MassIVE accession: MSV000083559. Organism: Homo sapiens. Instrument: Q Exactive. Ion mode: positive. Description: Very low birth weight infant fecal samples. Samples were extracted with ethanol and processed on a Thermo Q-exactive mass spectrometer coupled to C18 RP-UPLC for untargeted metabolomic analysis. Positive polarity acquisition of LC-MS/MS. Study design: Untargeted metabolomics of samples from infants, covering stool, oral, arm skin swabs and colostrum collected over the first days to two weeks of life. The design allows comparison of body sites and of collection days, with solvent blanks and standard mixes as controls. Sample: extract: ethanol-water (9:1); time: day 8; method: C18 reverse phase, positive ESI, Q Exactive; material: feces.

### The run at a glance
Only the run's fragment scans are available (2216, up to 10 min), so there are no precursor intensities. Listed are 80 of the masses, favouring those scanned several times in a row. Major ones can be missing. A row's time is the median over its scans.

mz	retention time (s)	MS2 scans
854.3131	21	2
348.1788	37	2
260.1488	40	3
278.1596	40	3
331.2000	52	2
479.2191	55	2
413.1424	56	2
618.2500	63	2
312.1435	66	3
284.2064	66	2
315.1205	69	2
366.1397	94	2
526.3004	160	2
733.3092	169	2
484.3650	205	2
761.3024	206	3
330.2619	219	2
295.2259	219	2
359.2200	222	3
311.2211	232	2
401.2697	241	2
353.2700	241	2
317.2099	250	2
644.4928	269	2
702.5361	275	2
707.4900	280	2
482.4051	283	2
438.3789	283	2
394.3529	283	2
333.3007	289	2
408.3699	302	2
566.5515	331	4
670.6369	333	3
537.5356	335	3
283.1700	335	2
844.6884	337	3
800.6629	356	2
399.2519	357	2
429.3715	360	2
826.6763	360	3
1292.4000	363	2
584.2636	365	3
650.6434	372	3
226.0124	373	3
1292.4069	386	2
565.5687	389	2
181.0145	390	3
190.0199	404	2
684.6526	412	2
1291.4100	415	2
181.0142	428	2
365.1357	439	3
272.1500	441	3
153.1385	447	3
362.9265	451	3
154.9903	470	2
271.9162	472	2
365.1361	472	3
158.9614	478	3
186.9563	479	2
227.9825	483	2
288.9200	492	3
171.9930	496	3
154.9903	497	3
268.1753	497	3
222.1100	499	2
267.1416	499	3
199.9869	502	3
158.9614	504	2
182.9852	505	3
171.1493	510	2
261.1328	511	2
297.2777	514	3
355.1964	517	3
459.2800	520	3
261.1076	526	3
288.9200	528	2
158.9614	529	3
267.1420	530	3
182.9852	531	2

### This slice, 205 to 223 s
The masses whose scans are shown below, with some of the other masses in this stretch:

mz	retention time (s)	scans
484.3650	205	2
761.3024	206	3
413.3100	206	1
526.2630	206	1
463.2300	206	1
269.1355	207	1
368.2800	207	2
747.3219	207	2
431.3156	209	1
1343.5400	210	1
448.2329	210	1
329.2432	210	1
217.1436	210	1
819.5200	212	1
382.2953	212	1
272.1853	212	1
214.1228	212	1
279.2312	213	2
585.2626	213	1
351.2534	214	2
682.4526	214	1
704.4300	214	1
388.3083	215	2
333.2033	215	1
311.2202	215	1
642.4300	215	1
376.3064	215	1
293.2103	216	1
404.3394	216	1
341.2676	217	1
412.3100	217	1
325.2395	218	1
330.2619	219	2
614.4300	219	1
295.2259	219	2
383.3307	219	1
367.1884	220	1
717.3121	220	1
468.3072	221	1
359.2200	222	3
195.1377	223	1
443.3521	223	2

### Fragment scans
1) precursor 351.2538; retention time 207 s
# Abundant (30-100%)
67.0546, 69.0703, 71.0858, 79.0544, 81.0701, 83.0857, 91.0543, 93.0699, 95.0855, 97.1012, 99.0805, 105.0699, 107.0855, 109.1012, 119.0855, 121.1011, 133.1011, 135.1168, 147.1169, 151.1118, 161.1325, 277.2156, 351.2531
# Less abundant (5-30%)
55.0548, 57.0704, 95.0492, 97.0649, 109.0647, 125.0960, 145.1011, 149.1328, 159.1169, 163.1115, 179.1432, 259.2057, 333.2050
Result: Ion formula C21H35O4+; adduct and structure open. (p = 1.00).
Peak formulas, by exact mass: 351.2531: C21H35O4+ precursor; 277.2156: C18H29O2+ (loss of C3H6O2); 259.2057: C18H27O+ (loss of C3H8O3); 179.1432: C12H19O+; 163.1115: C11H15O+; 161.1325: C12H17+; 159.1169: C12H15+; 151.1118: C10H15O+; 149.1328: C11H17+; 147.1169: C11H15+; 145.1011: C11H13+; 135.1168: C10H15+; 133.1011: C10H13+; 125.0960: C8H13O+; 121.1011: C9H13+; 119.0855: C9H11+; 109.1012: C8H13+; 109.0647: C7H9O+; 107.0855: C8H11+; 105.0699: C8H9+; 99.0805: C6H11O+; 97.1012: C7H13+; 97.0649: C6H9O+; 95.0855: C7H11+; 95.0492: C6H7O+; 93.0699: C7H9+; 91.0543: C7H7+; 83.0857: C6H11+; 81.0701: C6H9+; 79.0544: C6H7+; 71.0858: C5H11+; 69.0703: C5H9+; 67.0546: C5H7+; 57.0704: C4H9+; 55.0548: C4H7+

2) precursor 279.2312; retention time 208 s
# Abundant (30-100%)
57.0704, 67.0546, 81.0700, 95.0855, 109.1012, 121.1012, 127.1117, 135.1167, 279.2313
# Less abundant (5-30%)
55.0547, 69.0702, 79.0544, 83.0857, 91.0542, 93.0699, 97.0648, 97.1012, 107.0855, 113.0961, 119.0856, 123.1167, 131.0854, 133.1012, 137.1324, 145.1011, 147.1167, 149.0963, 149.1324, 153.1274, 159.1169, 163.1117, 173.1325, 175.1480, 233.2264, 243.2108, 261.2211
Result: Ion formula C18H31O2+; adduct and structure open. (p = 1.00). Class: Fatty Acyls.
Peak formulas, by exact mass: 279.2313: C18H31O2+ precursor; 261.2211: C18H29O+ (loss of H2O); 243.2108: C18H27+ (loss of 2 H2O); 233.2264: C17H29+ (loss of CH2O2); 175.1480: C13H19+; 163.1117: C11H15O+; 153.1274: C10H17O+; 149.1324: C11H17+; 149.0963: C10H13O+; 147.1167: C11H15+; 145.1011: C11H13+; 137.1324: C10H17+; 135.1167: C10H15+; 133.1012: C10H13+; 131.0854: C10H11+; 127.1117: C8H15O+; 123.1167: C9H15+; 121.1012: C9H13+; 119.0856: C9H11+; 113.0961: C7H13O+; 109.1012: C8H13+; 107.0855: C8H11+; 97.1012: C7H13+; 97.0648: C6H9O+; 95.0855: C7H11+; 93.0699: C7H9+; 91.0542: C7H7+; 83.0857: C6H11+; 81.0700: C6H9+; 79.0544: C6H7+; 69.0702: C5H9+; 67.0546: C5H7+; 57.0704: C4H9+; 55.0547: C4H7+

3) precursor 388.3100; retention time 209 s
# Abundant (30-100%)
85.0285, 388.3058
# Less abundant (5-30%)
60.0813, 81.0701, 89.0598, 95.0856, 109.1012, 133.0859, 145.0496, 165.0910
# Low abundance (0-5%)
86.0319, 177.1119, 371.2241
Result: Small ions: 109.1012 C8H13+, 95.0856 C7H11+, 89.0598 C4H9O2+, 85.0285 C4H5O2+, 81.0701 C6H9+, 60.0813 C3H10N+. Commonly read as 89.0598 (polyethylene glycol unit), 85.0285 (the acylcarnitine marker), though other structures fit.

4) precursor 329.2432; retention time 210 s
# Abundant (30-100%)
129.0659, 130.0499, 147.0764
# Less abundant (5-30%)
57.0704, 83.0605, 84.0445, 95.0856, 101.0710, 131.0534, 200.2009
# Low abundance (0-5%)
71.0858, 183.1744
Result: Level 2: C17H32N2O4 | [M+H]+ | CCCCCCCCCCCC(=O)NC(CCC(N)=O)C(=O)O Chain, branch and double-bond positions are not determined.
Peak formulas, by exact mass: 200.2009: C12H26NO+; 183.1744: C12H23O+; 147.0764: C5H11N2O3+; 130.0499: C5H8NO3+; 129.0659: C5H9N2O2+; 101.0710: C4H9N2O+; 95.0856: C7H11+; 84.0445: C4H6NO+; 83.0605: C4H7N2+; 71.0858: C5H11+; 57.0704: C4H9+

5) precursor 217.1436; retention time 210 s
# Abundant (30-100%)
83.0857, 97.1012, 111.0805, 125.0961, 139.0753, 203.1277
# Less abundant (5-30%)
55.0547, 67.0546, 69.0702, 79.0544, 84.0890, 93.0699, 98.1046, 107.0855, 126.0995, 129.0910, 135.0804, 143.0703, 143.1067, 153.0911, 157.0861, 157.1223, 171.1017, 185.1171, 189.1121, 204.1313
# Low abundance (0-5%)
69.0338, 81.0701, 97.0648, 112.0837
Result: [M+H]+ of C11H20O4; best candidate, uncertain: Dimethyl azelate, COC(=O)CCCCCCCC(=O)OC. (p = 0.68). Class: Fatty Acyls.
Chance of each structure for C11H20O4 [M+H]+: Dimethyl azelate, COC(=O)CCCCCCCC(=O)OC (0.68); 10-Methoxy-10-oxodecanoic acid, COC(=O)CCCCCCCCC(=O)O (0.04); not listed (0.28)
Peak formulas, by exact mass: 203.1277: C10H19O4+ (loss of CH2); 189.1121: C9H17O4+ (loss of C2H4); 185.1171: C10H17O3+ (loss of CH4O); 171.1017: C9H15O3+ (loss of C2H6O); 157.1223: C9H17O2+ (loss of C2H4O2); 157.0861: C8H13O3+ (loss of C3H8O); 153.0911: C9H13O2+; 143.1067: C8H15O2+ (loss of C3H6O2); 143.0703: C7H11O3+ (loss of C4H10O); 139.0753: C8H11O2+; 135.0804: C9H11O+; 129.0910: C7H13O2+ (loss of C4H8O2); 125.0961: C8H13O+ (loss of C3H8O3); 111.0805: C7H11O+; 107.0855: C8H11+; 97.1012: C7H13+; 97.0648: C6H9O+; 93.0699: C7H9+; 83.0857: C6H11+; 81.0701: C6H9+; 79.0544: C6H7+; 69.0702: C5H9+; 69.0338: C4H5O+; 67.0546: C5H7+; 55.0547: C4H7+

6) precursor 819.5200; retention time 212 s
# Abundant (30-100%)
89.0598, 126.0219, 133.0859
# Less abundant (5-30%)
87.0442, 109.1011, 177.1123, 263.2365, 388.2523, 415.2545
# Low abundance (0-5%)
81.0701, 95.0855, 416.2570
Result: Small ions: 109.1011 C8H13+, 89.0598 C4H9O2+, 87.0442 C4H7O2+. Commonly read as 89.0598 (polyethylene glycol unit), though other structures fit.

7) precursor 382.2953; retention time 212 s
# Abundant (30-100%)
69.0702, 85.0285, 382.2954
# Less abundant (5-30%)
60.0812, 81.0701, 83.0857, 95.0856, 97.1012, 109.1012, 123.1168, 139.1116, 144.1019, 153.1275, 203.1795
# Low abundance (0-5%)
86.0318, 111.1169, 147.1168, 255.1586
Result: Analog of CAR 18:2; mass difference -42.0470, -C3H6. Ion C22H40NO4+, neutral C22H39NO4. Suggests C3H6 fewer (shorter chain). Treat the relationship as a lead only.
Peak formulas, by exact mass: 382.2954: C22H40NO4+ precursor; 203.1795: C15H23+; 147.1168: C11H15+; 144.1019: C7H14NO2+; 123.1168: C9H15+; 111.1169: C8H15+; 109.1012: C8H13+; 97.1012: C7H13+; 95.0856: C7H11+; 85.0285: C4H5O2+; 83.0857: C6H11+; 81.0701: C6H9+; 69.0702: C5H9+; 60.0812: C3H10N+

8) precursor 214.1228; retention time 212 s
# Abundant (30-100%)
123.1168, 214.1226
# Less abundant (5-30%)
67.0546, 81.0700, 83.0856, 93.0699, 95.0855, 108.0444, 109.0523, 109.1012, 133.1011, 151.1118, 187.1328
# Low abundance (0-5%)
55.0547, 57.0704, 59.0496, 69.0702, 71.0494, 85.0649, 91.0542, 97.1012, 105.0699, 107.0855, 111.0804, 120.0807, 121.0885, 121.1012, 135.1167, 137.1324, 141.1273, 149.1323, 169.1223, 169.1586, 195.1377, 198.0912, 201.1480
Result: C14H16NO+; most likely C14H15NO as [M+H]+. No structure assigned. (p = 1.00). Class: Benzene and substituted derivatives.
Peak formulas, by exact mass: 214.1226: C14H16NO+ precursor; 198.0912: C13H12NO+ (loss of CH4); 133.1011: C10H13+ (loss of C4H3NO); 121.1012: C9H13+ (loss of C5H3NO); 120.0807: C8H10N+ (loss of C6H6O); 111.0804: C7H11O+; 109.1012: C8H13+; 109.0523: C6H7NO+•; 108.0444: C6H6NO+; 107.0855: C8H11+; 105.0699: C8H9+; 95.0855: C7H11+; 93.0699: C7H9+; 91.0542: C7H7+; 85.0649: C5H9O+; 83.0856: C6H11+; 81.0700: C6H9+; 71.0494: C4H7O+; 69.0702: C5H9+; 67.0546: C5H7+; 59.0496: C3H7O+; 57.0704: C4H9+; 55.0547: C4H7+

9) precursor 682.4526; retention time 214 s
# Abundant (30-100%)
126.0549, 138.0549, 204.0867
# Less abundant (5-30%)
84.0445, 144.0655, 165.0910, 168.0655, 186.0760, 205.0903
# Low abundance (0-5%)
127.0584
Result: Ion formula probably C37H64NO10+. (p = 0.74). Class: Steroids and steroid derivatives.
Peak formulas, by exact mass: 204.0867: C8H14NO5+; 186.0760: C8H12NO4+; 168.0655: C8H10NO3+; 165.0910: C10H13O2+; 144.0655: C6H10NO3+; 138.0549: C7H8NO2+; 126.0549: C6H8NO2+; 84.0445: C4H6NO+

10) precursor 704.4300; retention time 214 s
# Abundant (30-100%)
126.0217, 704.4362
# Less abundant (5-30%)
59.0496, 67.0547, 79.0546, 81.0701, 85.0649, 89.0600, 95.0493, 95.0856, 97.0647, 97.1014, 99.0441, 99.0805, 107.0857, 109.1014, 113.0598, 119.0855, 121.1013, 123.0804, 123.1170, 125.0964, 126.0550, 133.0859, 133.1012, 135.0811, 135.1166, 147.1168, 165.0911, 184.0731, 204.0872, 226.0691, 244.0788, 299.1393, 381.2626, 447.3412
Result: Ion formula probably C37H63NNaO10+. This ion alone may not settle the call. (p = 0.70).
Peak formulas, by exact mass: 704.4362: C37H63NNaO10+ precursor; 244.0788: C8H15NNaO6+; 226.0691: C8H13NNaO5+; 204.0872: C8H14NO5+; 165.0911: C10H13O2+; 147.1168: C11H15+; 135.1166: C10H15+; 135.0811: C9H11O+; 133.1012: C10H13+; 126.0550: C6H8NO2+; 125.0964: C8H13O+; 123.1170: C9H15+; 123.0804: C8H11O+; 121.1013: C9H13+; 119.0855: C9H11+; 113.0598: C6H9O2+; 109.1014: C8H13+; 107.0857: C8H11+; 99.0805: C6H11O+; 99.0441: C5H7O2+; 97.1014: C7H13+; 97.0647: C6H9O+; 95.0856: C7H11+; 95.0493: C6H7O+; 85.0649: C5H9O+; 81.0701: C6H9+; 79.0546: C6H7+; 67.0547: C5H7+; 59.0496: C3H7O+

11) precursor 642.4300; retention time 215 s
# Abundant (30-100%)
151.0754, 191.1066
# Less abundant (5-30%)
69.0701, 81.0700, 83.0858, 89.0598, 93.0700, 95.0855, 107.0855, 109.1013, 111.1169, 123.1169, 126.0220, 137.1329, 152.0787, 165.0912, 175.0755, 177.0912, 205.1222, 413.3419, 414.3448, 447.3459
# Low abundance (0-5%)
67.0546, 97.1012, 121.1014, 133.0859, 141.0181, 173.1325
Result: Small ions: 137.1329 C10H17+, 123.1169 C9H15+, 111.1169 C8H15+, 109.1013 C8H13+, 107.0855 C8H11+, 95.0855 C7H11+, 93.0700 C7H9+, 89.0598 C4H9O2+, 83.0858 C6H11+, 81.0700 C6H9+, 69.0701 C5H9+.

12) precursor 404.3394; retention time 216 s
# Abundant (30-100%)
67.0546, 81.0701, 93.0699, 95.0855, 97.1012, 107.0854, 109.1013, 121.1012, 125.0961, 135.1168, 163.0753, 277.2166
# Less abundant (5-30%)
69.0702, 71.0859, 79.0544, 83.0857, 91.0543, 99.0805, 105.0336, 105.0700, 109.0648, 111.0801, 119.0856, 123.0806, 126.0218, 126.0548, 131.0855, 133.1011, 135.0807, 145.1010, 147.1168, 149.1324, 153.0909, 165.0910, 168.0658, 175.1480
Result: Ion formula probably C22H46NO5+. (p = 0.77).
Peak formulas, by exact mass: 175.1480: C13H19+; 165.0910: C10H13O2+; 163.0753: C10H11O2+; 153.0909: C9H13O2+; 149.1324: C11H17+; 147.1168: C11H15+; 145.1010: C11H13+; 135.1168: C10H15+; 135.0807: C9H11O+; 133.1011: C10H13+; 131.0855: C10H11+; 125.0961: C8H13O+; 123.0806: C8H11O+; 121.1012: C9H13+; 119.0856: C9H11+; 111.0801: C7H11O+; 109.1013: C8H13+; 109.0648: C7H9O+; 107.0854: C8H11+; 105.0700: C8H9+; 105.0336: C7H5O+; 99.0805: C6H11O+; 97.1012: C7H13+; 95.0855: C7H11+; 93.0699: C7H9+; 91.0543: C7H7+; 83.0857: C6H11+; 81.0701: C6H9+; 79.0544: C6H7+; 71.0859: C5H11+; 69.0702: C5H9+; 67.0546: C5H7+

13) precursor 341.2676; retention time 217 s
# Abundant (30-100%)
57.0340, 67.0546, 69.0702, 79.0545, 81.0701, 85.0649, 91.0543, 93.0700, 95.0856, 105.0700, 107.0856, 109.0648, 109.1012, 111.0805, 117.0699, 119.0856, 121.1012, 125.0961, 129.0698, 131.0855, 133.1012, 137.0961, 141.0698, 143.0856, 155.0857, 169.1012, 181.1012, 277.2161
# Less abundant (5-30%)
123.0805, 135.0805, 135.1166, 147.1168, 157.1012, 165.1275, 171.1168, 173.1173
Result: C20H37O4+; most likely C20H36O4 as [M+H]+. No structure assigned. (p = 0.82).
Peak formulas, by exact mass: 277.2161: C18H29O2+; 173.1173: C9H17O3+; 171.1168: C13H15+; 169.1012: C13H13+; 165.1275: C11H17O+; 157.1012: C12H13+; 155.0857: C12H11+; 147.1168: C11H15+; 143.0856: C11H11+; 141.0698: C11H9+; 137.0961: C9H13O+; 135.1166: C10H15+; 135.0805: C9H11O+; 133.1012: C10H13+; 131.0855: C10H11+; 129.0698: C10H9+; 125.0961: C8H13O+; 123.0805: C8H11O+; 121.1012: C9H13+; 119.0856: C9H11+; 117.0699: C9H9+; 111.0805: C7H11O+; 109.1012: C8H13+; 109.0648: C7H9O+; 107.0856: C8H11+; 105.0700: C8H9+; 95.0856: C7H11+; 93.0700: C7H9+; 91.0543: C7H7+; 85.0649: C5H9O+; 81.0701: C6H9+; 79.0545: C6H7+; 69.0702: C5H9+; 67.0546: C5H7+; 57.0340: C3H5O+

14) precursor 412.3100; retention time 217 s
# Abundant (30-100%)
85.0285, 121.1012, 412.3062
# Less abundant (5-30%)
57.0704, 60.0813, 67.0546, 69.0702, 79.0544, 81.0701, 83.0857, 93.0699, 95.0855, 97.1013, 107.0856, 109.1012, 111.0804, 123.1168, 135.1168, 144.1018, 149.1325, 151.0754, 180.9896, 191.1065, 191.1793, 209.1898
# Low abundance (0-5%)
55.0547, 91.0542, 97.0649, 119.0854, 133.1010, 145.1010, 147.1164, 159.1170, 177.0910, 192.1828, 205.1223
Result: Small ions: 159.1170 C12H15+, 149.1325 C11H17+, 147.1164 C11H15+, 145.1010 C11H13+, 135.1168 C10H15+, 133.1010 C10H13+, 123.1168 C9H15+, 121.1012 C9H13+, 119.0854 C9H11+, 109.1012 C8H13+, 107.0856 C8H11+, 97.1013 C7H13+, 95.0855 C7H11+, 93.0699 C7H9+, 91.0542 C7H7+, 85.0285 C4H5O2+, 83.0857 C6H11+, 81.0701 C6H9+, 79.0544 C6H7+, 69.0702 C5H9+, 67.0546 C5H7+, 60.0813 C3H10N+, 57.0704 C4H9+, 55.0547 C4H7+. Commonly read as 85.0285 (the acylcarnitine marker), though other structures fit.

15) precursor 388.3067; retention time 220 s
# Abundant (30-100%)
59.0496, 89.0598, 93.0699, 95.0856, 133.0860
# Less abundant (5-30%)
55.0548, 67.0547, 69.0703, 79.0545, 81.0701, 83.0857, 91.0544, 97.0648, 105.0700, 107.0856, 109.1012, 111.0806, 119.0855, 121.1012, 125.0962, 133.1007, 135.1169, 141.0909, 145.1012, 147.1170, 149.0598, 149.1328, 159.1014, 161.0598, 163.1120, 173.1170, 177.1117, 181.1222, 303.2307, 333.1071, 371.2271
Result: C21H42NO5+; most likely C21H38O5 as [M+NH4]+. No structure assigned. (p = 0.95).
Peak formulas, by exact mass: 303.2307: C20H31O2+; 181.1222: C11H17O2+; 173.1170: C9H17O3+; 163.1120: C11H15O+; 161.0598: C10H9O2+; 159.1014: C8H15O3+; 149.1328: C11H17+; 149.0598: C9H9O2+; 147.1170: C11H15+; 145.1012: C11H13+; 141.0909: C8H13O2+; 135.1169: C10H15+; 133.1007: C10H13+; 125.0962: C8H13O+; 121.1012: C9H13+; 119.0855: C9H11+; 111.0806: C7H11O+; 109.1012: C8H13+; 107.0856: C8H11+; 105.0700: C8H9+; 97.0648: C6H9O+; 95.0856: C7H11+; 93.0699: C7H9+; 91.0544: C7H7+; 83.0857: C6H11+; 81.0701: C6H9+; 79.0545: C6H7+; 69.0703: C5H9+; 67.0547: C5H7+; 59.0496: C3H7O+; 55.0548: C4H7+

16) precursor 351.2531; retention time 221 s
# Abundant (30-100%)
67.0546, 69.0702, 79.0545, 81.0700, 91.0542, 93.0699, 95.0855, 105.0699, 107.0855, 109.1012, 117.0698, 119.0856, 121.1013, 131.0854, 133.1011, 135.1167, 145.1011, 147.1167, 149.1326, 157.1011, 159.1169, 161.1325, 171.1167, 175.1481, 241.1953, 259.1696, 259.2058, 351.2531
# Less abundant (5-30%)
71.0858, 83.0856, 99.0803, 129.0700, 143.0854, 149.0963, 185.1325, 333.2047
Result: C21H35O4+; most likely C21H34O4 as [M+H]+. No structure assigned. (p = 0.92).
Peak formulas, by exact mass: 351.2531: C21H35O4+ precursor; 259.2058: C18H27O+ (loss of C3H8O3); 241.1953: C18H25+; 185.1325: C14H17+; 175.1481: C13H19+; 171.1167: C13H15+; 161.1325: C12H17+; 159.1169: C12H15+; 157.1011: C12H13+; 149.1326: C11H17+; 149.0963: C10H13O+; 147.1167: C11H15+; 145.1011: C11H13+; 143.0854: C11H11+; 135.1167: C10H15+; 133.1011: C10H13+; 131.0854: C10H11+; 129.0700: C10H9+; 121.1013: C9H13+; 119.0856: C9H11+; 117.0698: C9H9+; 109.1012: C8H13+; 107.0855: C8H11+; 105.0699: C8H9+; 99.0803: C6H11O+; 95.0855: C7H11+; 93.0699: C7H9+; 91.0542: C7H7+; 83.0856: C6H11+; 81.0700: C6H9+; 79.0545: C6H7+; 71.0858: C5H11+; 69.0702: C5H9+; 67.0546: C5H7+

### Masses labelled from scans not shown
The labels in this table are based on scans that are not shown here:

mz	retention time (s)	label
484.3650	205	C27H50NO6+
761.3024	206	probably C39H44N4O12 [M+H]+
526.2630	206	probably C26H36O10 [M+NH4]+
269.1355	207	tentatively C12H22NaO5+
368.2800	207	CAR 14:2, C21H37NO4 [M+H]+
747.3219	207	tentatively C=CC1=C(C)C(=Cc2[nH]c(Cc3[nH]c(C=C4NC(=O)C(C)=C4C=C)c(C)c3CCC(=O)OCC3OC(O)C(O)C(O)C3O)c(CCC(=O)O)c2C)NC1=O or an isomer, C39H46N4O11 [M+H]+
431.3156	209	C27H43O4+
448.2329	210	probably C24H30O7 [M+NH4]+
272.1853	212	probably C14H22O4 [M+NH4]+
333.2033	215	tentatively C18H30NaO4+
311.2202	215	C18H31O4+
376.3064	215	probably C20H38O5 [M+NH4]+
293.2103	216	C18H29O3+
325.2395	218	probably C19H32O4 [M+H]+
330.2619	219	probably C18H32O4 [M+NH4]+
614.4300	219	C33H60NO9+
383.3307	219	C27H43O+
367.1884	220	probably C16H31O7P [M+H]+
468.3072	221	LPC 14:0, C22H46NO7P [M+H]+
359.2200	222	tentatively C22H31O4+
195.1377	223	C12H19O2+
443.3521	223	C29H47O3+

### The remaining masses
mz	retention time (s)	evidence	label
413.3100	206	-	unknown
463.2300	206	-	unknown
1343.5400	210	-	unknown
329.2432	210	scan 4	putatively CCCCCCCCCCCC(=O)NC(CCC(N)=O)C(=O)O or an isomer, C17H32N2O4 [M+H]+
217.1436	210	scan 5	tentatively Dimethyl azelate, C11H20O4 [M+H]+
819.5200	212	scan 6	unknown
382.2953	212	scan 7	C22H40NO4+
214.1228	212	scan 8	probably C14H15NO [M+H]+
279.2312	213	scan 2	C18H31O2+
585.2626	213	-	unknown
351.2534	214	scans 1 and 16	probably C21H34O4 [M+H]+
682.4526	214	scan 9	tentatively C37H64NO10+
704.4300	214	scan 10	tentatively C37H63NNaO10+
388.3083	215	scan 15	probably C21H38O5 [M+NH4]+
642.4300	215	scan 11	unknown
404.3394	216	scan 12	tentatively C22H46NO5+
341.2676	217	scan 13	probably C20H36O4 [M+H]+
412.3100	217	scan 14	unknown
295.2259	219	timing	probably [M+H-H2O]+ of the molecule that gives 330.2619 (C18H32O4)
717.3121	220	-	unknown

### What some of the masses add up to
- At 219 s, 2 masses probably come from one molecule, C18H32O4: 330.2619 [M+NH4]+ and 295.2259 [M+H-H2O]+.